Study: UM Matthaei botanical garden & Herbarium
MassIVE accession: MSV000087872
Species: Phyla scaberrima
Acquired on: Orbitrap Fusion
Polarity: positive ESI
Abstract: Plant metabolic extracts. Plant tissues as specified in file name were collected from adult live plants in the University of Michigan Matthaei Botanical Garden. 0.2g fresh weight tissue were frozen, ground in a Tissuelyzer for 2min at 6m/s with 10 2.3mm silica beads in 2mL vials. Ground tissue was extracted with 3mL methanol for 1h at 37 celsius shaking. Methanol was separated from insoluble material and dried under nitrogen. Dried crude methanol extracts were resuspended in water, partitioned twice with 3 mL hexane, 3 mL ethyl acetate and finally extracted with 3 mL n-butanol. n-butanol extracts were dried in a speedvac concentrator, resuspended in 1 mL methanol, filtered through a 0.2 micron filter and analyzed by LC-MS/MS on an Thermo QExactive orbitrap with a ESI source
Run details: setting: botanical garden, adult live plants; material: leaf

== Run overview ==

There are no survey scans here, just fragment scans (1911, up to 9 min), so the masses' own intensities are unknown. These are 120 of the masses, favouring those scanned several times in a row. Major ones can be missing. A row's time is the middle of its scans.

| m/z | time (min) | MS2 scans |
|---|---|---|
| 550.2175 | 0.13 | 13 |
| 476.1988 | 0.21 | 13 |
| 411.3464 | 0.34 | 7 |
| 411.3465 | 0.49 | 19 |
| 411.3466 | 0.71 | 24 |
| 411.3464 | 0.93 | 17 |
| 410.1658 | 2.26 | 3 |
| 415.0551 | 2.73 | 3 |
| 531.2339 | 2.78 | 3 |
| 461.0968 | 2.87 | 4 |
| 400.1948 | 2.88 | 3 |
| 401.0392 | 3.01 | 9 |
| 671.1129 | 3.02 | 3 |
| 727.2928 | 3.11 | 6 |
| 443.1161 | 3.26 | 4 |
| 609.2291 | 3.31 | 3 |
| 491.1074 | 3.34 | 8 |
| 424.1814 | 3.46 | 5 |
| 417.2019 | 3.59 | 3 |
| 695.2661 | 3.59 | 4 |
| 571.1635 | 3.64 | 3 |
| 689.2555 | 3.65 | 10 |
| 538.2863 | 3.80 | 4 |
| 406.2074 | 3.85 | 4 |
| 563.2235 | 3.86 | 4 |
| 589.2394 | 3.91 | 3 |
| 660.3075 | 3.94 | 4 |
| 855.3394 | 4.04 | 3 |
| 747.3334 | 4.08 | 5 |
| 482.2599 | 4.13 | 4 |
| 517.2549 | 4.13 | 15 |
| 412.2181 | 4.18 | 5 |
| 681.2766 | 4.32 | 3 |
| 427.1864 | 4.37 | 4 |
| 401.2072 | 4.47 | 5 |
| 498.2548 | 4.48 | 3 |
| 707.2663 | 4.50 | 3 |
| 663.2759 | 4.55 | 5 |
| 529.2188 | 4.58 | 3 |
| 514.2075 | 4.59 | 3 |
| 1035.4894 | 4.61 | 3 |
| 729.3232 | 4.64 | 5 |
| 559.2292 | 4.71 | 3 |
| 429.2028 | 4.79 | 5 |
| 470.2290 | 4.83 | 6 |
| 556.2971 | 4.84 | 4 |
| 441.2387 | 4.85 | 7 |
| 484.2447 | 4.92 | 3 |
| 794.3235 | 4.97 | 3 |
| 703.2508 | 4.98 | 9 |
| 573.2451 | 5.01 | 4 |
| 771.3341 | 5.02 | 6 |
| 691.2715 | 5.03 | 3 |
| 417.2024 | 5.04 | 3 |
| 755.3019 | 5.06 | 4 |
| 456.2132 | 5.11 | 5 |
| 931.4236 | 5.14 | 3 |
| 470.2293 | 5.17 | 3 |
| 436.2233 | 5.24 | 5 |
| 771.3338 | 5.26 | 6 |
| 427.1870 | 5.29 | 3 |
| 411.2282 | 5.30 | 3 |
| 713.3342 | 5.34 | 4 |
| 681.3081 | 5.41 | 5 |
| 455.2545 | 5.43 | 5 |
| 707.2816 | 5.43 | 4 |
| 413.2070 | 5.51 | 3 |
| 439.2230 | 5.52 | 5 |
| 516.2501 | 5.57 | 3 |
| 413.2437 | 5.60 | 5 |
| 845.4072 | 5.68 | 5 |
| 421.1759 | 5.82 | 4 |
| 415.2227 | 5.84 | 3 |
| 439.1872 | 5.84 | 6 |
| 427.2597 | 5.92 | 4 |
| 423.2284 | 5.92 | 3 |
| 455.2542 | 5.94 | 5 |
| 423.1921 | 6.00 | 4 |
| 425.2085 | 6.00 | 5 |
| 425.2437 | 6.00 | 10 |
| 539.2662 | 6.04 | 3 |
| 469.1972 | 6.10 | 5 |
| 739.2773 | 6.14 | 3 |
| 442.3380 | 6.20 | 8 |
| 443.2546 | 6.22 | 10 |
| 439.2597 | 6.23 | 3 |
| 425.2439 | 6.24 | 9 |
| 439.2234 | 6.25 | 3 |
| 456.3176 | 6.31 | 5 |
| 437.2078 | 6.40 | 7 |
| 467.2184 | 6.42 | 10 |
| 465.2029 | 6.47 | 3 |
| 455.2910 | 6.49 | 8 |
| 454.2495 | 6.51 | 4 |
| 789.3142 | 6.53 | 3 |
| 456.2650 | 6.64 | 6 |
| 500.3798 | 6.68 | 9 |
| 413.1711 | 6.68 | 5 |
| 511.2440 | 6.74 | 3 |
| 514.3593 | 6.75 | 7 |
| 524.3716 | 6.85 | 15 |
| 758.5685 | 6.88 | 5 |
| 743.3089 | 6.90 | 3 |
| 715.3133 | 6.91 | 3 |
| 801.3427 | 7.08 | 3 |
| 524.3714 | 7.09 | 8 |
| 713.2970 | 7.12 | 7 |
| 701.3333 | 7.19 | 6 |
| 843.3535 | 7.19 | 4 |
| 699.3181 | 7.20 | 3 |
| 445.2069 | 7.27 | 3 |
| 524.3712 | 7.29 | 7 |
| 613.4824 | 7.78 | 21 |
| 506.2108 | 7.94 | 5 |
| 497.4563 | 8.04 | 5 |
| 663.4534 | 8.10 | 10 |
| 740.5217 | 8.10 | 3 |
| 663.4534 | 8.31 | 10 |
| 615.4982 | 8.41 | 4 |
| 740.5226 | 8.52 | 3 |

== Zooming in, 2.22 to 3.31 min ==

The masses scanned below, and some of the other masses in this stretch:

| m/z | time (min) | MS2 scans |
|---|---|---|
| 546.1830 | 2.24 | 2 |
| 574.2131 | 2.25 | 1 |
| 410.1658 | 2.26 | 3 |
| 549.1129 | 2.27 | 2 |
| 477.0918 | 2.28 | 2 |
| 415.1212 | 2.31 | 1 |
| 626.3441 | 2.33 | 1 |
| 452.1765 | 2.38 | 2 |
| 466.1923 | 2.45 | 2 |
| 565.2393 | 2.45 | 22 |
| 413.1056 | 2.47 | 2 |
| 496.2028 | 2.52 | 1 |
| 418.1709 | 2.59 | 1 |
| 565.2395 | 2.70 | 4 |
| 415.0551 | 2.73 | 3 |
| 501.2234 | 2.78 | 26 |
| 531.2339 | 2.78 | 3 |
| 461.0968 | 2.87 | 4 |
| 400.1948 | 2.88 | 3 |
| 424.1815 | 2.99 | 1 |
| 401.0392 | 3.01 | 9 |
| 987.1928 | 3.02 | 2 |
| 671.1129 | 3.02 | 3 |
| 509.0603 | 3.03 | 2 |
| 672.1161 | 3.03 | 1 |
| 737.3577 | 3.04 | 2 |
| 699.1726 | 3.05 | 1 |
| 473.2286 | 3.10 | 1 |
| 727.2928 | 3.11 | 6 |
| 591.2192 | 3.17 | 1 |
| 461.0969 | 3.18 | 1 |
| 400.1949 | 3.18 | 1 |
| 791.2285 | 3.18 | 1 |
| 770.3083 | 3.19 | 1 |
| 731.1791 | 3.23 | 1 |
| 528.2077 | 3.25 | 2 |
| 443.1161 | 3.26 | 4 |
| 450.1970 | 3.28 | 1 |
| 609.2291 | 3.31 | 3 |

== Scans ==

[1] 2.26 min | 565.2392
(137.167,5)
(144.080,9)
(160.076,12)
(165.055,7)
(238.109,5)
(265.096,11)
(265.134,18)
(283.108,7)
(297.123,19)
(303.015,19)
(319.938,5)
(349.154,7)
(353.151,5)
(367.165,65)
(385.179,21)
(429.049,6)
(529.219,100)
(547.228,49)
Ion formula probably C27H37N2O11+. (p = 0.71).
Peak assignments: 144.080 = C10H10N+ | 160.076 = C10H10NO+ | 165.055 = C9H9O3+ | 265.134 = C17H17N2O+ | 283.108 = C16H15N2O3+ | 297.123 = C17H17N2O3+ | 353.151 = C20H21N2O4+ | 367.165 = C21H23N2O4+ (loss of C6H14O7) | 385.179 = C26H25O3+ | 529.219 = C27H33N2O9+ (loss of 2 H2O) | 547.228 = C27H35N2O10+ (loss of H2O)

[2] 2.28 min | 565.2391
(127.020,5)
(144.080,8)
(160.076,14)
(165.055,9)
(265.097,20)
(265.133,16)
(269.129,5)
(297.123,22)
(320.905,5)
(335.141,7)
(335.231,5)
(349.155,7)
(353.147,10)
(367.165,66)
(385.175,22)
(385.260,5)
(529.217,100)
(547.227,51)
Ion formula probably C27H37N2O11+. (p = 0.71).
Peak assignments: 144.080 = C10H10N+ | 160.076 = C10H10NO+ | 165.055 = C9H9O3+ | 265.097 = C16H13N2O2+ | 265.133 = C17H17N2O+ | 269.129 = C16H17N2O2+ | 297.123 = C17H17N2O3+ | 367.165 = C21H23N2O4+ (loss of C6H14O7) | 529.217 = C27H33N2O9+ (loss of 2 H2O)

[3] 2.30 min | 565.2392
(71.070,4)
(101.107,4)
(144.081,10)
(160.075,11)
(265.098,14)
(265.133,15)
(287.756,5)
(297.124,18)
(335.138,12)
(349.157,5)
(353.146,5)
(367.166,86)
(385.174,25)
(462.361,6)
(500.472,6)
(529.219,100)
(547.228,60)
Ion formula probably C27H37N2O11+. (p = 0.71).
Peak assignments: 101.107 = C5H13N2+ | 144.081 = C10H10N+ | 160.075 = C10H10NO+ | 265.098 = C16H13N2O2+ | 265.133 = C17H17N2O+ | 297.124 = C17H17N2O3+ | 367.166 = C21H23N2O4+ (loss of C6H14O7) | 385.174 = C18H27NO8+• | 529.219 = C27H33N2O9+ (loss of 2 H2O) | 547.228 = C27H35N2O10+ (loss of H2O)

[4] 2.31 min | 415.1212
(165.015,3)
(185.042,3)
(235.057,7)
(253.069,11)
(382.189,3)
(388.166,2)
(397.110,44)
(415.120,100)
C16H24NaO11+; most likely C16H24O11 as [M+Na]+. No structure assigned. (p = 0.99).
Peak assignments: 165.015 = C6H6NaO4+ | 185.042 = C6H10NaO5+ | 235.057 = C10H12NaO5+ (loss of C6H12O6) | 253.069 = C10H14NaO6+ (loss of C6H10O5) | 397.110 = C16H22NaO10+ (loss of H2O) | 415.120 = C16H24NaO11+ precursor

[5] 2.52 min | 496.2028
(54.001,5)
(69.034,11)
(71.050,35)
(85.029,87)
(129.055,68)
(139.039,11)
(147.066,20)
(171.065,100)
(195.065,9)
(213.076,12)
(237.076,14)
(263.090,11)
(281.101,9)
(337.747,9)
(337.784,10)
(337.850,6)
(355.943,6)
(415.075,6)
Tentatively COc1cc(OC2OC(COC3OC(C)C(O)C(O)C3O)C(O)C(O)C2O)cc(O)c1OC or a related isomer (C20H30O13, [M+NH4]+). (p = 0.53). Class: Organooxygen compounds.
Structure candidates for C20H30O13 [M+NH4]+, most likely first: COc1cc(OC2OC(COC3OC(C)C(O)C(O)C3O)C(O)C(O)C2O)cc(O)c1OC: 12% | COc1cc(O)cc(OC)c1OC1OC(COC2OC(C)C(O)C(O)C2O)C(O)C(O)C1O: 9% | COc1cc(OC2OC(COC3OC(C)C(O)C(O)C3O)C(O)C(O)C2O)cc(OC)c1O (in silico): 6% | none of these: 73%
Peak assignments: 69.034 = C4H5O+ | 71.050 = C4H7O+ | 85.029 = C4H5O2+ | 129.055 = C6H9O3+ | 139.039 = C7H7O3+ | 147.066 = C6H11O4+ | 171.065 = C8H11O4+ | 195.065 = C10H11O4+ | 213.076 = C10H13O5+ | 237.076 = C12H13O5+

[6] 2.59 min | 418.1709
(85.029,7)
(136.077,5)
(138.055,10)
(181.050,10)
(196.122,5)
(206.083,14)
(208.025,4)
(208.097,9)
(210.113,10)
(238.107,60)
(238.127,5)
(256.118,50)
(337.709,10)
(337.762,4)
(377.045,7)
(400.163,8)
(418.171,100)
The ion is C18H28NO10+. (p = 1.00).
Peak assignments: 85.029 = C4H5O2+ | 138.055 = C7H8NO2+ | 181.050 = C9H9O4+ | 208.097 = C11H14NO3+ | 210.113 = C11H16NO3+ | 238.107 = C12H16NO4+ (loss of C6H12O6) | 256.118 = C12H18NO5+ (loss of C6H10O5) | 418.171 = C18H28NO10+ precursor

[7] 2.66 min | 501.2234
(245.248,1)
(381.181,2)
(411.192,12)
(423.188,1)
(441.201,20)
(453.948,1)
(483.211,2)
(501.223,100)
C26H33N2O8+; most likely C26H32N2O8 as [M+H]+. No structure assigned. (p = 0.76).
Peak assignments: 381.181 = C22H25N2O4+ (loss of C4H8O4) | 411.192 = C23H27N2O5+ (loss of C3H6O3) | 441.201 = C24H29N2O6+ (loss of C2H4O2) | 501.223 = C26H33N2O8+ precursor

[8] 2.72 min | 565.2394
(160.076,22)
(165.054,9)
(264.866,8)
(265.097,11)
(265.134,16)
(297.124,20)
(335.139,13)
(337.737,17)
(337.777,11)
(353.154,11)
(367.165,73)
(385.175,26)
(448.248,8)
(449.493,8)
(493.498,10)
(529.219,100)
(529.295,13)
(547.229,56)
Ion formula probably C27H37N2O11+. (p = 0.71).
Peak assignments: 160.076 = C10H10NO+ | 165.054 = C9H9O3+ | 265.097 = C16H13N2O2+ | 265.134 = C17H17N2O+ | 297.124 = C17H17N2O3+ | 353.154 = C25H21O2+ | 367.165 = C21H23N2O4+ (loss of C6H14O7) | 529.219 = C27H33N2O9+ (loss of 2 H2O) | 547.229 = C27H35N2O10+ (loss of H2O)

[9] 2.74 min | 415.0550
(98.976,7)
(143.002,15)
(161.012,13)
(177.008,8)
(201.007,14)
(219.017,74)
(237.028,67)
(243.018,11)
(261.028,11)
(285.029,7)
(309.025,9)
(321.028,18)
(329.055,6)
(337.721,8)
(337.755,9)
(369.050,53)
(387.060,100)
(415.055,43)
Reads as metal adduct ion. (p = 0.83)

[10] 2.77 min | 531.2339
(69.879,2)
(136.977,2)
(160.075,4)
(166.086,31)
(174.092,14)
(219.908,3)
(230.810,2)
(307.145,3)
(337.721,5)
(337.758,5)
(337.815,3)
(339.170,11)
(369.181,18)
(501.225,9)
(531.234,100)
C27H35N2O9+; most likely C27H34N2O9 as [M+H]+. No structure assigned. (p = 0.86).
Peak assignments: 166.086 = C9H12NO2+ | 174.092 = C11H12NO+ | 339.170 = C20H23N2O3+ (loss of C7H12O6) | 369.181 = C21H25N2O4+ (loss of C6H10O5) | 501.225 = C26H33N2O8+ (loss of CH2O) | 531.234 = C27H35N2O9+ precursor

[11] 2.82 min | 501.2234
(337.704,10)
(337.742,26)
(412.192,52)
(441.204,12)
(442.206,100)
The ion is C26H33N2O8+. A better scan would help confirm this.

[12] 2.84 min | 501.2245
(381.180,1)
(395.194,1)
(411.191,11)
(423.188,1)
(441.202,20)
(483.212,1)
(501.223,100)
C26H33N2O8+; most likely C26H32N2O8 as [M+H]+. No structure assigned. (p = 0.76).
Peak assignments: 411.191 = C23H27N2O5+ (loss of C3H6O3) | 441.202 = C24H29N2O6+ (loss of C2H4O2) | 483.212 = C26H31N2O7+ (loss of H2O) | 501.223 = C26H33N2O8+ precursor

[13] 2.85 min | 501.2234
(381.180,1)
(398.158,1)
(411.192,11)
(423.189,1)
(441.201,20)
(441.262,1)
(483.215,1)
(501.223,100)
C26H33N2O8+; most likely C26H32N2O8 as [M+H]+. No structure assigned. (p = 0.76).
Peak assignments: 381.180 = C22H25N2O4+ (loss of C4H8O4) | 411.192 = C23H27N2O5+ (loss of C3H6O3) | 441.201 = C24H29N2O6+ (loss of C2H4O2) | 501.223 = C26H33N2O8+ precursor

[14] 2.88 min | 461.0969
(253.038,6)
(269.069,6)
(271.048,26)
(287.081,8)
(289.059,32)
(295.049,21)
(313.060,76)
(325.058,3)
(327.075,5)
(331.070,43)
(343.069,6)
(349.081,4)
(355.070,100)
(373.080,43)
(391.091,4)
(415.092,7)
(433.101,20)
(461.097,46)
Reads as metal adduct ion. (p = 0.74)

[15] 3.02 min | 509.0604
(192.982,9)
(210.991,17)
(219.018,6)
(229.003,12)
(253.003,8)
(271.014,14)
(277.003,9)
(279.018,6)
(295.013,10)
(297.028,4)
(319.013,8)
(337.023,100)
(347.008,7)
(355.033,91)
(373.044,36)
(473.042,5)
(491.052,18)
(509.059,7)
Precursor ion composition C17H11F2N8O9+; no structure assigned.
Peak assignments: 491.052 = C17H9F2N8O8+ (loss of H2O) | 509.059 = C17H11F2N8O9+ precursor

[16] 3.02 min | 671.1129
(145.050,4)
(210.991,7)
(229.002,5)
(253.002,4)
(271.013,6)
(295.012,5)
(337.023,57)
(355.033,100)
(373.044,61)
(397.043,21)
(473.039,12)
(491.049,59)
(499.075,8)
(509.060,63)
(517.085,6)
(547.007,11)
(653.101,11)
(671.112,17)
Ranked ion formulas (unconfirmed): C27H28ClN2O16+, score 0.16. Losses from the precursor: H2O to 653.101, C6H10O5 to 509.060, C6H12O6 to 491.049.

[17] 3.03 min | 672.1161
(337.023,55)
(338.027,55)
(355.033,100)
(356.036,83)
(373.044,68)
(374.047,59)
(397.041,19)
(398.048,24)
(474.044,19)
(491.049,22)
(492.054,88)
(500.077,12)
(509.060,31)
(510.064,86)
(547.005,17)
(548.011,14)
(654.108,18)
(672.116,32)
Losses from the precursor: C6H10O5 to 510.064, C6H12O6 to 492.054.

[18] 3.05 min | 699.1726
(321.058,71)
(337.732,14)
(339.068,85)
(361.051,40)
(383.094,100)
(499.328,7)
Ranked ion formulas (unconfirmed): C25H35N2O21+, score 0.17.

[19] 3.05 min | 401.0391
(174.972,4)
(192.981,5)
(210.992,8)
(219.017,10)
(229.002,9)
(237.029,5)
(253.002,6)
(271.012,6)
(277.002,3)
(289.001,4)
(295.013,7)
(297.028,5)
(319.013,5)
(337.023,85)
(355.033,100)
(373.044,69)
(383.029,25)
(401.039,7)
Losses from the precursor: H2O to 383.029, CO to 373.044, CH2O2 to 355.033, CH2O2 + H2O to 337.023.

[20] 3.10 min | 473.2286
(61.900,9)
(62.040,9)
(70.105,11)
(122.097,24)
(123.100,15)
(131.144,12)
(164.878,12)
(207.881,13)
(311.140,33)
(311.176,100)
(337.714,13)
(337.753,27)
Losses from the precursor: C6H10O5 to 311.176. Fragments with one fitting formula: 131.144 C8H19O+, 122.097 C8H12N+.

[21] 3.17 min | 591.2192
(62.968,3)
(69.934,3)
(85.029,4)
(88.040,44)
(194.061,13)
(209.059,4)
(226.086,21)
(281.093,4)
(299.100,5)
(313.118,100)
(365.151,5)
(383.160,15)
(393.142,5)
Ranked ion formulas (unconfirmed): C28H35N2O12+, score 0.15. Fragments with one fitting formula: 88.040 C3H6NO2+.

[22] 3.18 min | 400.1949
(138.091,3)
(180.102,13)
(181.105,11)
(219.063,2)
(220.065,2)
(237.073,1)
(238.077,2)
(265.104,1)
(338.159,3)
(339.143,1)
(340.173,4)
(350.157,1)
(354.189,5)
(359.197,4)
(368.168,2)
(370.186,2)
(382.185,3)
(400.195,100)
Losses from the precursor: H2O to 382.185, CH4O to 368.168, CH2O2 to 354.189, C2H4O2 to 340.173. Fragments with one fitting formula: 138.091 C8H12NO+.

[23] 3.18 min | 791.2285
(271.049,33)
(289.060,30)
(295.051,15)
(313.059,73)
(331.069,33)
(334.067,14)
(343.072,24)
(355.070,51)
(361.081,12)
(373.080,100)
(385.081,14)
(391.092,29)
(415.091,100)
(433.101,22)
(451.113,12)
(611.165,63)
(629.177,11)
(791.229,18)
Losses from the precursor: C6H10O5 to 629.177, C6H12O6 to 611.165.

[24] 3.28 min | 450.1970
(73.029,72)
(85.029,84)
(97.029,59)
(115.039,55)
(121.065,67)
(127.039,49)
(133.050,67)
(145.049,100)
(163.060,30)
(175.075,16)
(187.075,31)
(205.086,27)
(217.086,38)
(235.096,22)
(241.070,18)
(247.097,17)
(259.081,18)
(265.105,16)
Tentatively OCC1OC(OCCc2ccc(O)cc2)C(OC2OCC(O)C(O)C2O)C(O)C1O or a related isomer (C19H28O11, [M+NH4]+). (p = 0.52). Class: Organooxygen compounds.
Structure candidates for C19H28O11 [M+NH4]+, most likely first: OCC1OC(OCCc2ccc(O)cc2)C(OC2OCC(O)C(O)C2O)C(O)C1O: 29% | OCCc1ccc(OC2OC(COC3OCC(O)C(O)C3O)C(O)C(O)C2O)cc1: 9% | Oc1ccc(CCOC2OC(COC3OCC(O)C(O)C3O)C(O)C(O)C2O)cc1: 8% | Darendoside A, OCC1OC(OCCc2ccc(O)cc2)C(OC2OCC(O)(CO)C2O)C(O)C1O: 3% | none of these: 51%
Peak assignments: 73.029 = C3H5O2+ | 85.029 = C4H5O2+ | 97.029 = C5H5O2+ | 115.039 = C5H7O3+ | 121.065 = C8H9O+ | 127.039 = C6H7O3+ | 133.050 = C5H9O4+ | 145.049 = C6H9O4+ | 163.060 = C6H11O5+ | 175.075 = C11H11O2+ | 187.075 = C12H11O2+ | 205.086 = C12H13O3+ | 217.086 = C13H13O3+ | 235.096 = C13H15O4+ | 247.097 = C14H15O4+ | 259.081 = C11H15O7+ (loss of C8H17NO4)

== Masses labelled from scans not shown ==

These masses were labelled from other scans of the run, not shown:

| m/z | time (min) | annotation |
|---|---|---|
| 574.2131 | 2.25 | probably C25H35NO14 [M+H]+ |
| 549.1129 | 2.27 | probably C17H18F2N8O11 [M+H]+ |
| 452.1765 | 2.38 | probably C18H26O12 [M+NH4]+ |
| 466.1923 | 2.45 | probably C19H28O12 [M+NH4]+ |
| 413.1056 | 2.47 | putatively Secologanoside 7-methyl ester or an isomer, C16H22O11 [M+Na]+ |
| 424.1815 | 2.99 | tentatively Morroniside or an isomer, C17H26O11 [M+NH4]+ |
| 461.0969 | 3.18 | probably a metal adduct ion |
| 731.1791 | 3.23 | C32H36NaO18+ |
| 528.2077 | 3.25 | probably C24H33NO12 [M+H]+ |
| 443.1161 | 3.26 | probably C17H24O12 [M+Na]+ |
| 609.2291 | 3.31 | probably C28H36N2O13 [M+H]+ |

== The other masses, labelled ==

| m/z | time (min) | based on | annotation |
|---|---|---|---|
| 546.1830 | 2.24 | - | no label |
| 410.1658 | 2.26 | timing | probably [M+NH4]+ of the molecule that gives 415.1212 (C16H24O11) |
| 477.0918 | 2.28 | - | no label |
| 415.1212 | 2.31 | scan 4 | probably C16H24O11 [M+Na]+ |
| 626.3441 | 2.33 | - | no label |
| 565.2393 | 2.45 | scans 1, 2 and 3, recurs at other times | tentatively C27H37N2O11+ (perhaps background, or a peak's tail) |
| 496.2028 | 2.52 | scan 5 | tentatively COc1cc(OC2OC(COC3OC(C)C(O)C(O)C3O)C(O)C(O)C2O)cc(O)c1OC or an isomer, C20H30O13 [M+NH4]+ |
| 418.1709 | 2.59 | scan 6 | C18H28NO10+ |
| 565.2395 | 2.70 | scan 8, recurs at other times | tentatively C27H37N2O11+ (perhaps background, or a peak's tail) |
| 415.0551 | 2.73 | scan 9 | probably a metal adduct ion |
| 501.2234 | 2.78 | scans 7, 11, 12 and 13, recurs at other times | probably C26H32N2O8 [M+H]+ (perhaps background, or a peak's tail) |
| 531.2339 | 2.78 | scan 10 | probably C27H34N2O9 [M+H]+ |
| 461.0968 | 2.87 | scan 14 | probably a metal adduct ion |
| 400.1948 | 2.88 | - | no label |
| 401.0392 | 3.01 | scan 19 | no label |
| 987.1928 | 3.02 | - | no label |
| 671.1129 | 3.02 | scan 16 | no label |
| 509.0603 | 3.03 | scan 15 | C17H11F2N8O9+ |
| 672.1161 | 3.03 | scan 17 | no label |
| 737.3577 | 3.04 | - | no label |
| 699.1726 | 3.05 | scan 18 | no label |
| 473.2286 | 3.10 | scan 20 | no label |
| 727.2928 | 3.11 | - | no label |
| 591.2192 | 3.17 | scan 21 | no label |
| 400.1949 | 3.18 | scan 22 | no label |
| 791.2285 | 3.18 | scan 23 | no label |
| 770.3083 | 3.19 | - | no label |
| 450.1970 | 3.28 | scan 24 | tentatively OCC1OC(OCCc2ccc(O)cc2)C(OC2OCC(O)C(O)C2O)C(O)C1O or an isomer, C19H28O11 [M+NH4]+ |

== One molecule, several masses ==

- At 2.31 min, 2 masses probably come from one molecule, C16H24O11: 415.1212 [M+Na]+ and 410.1658 [M+NH4]+.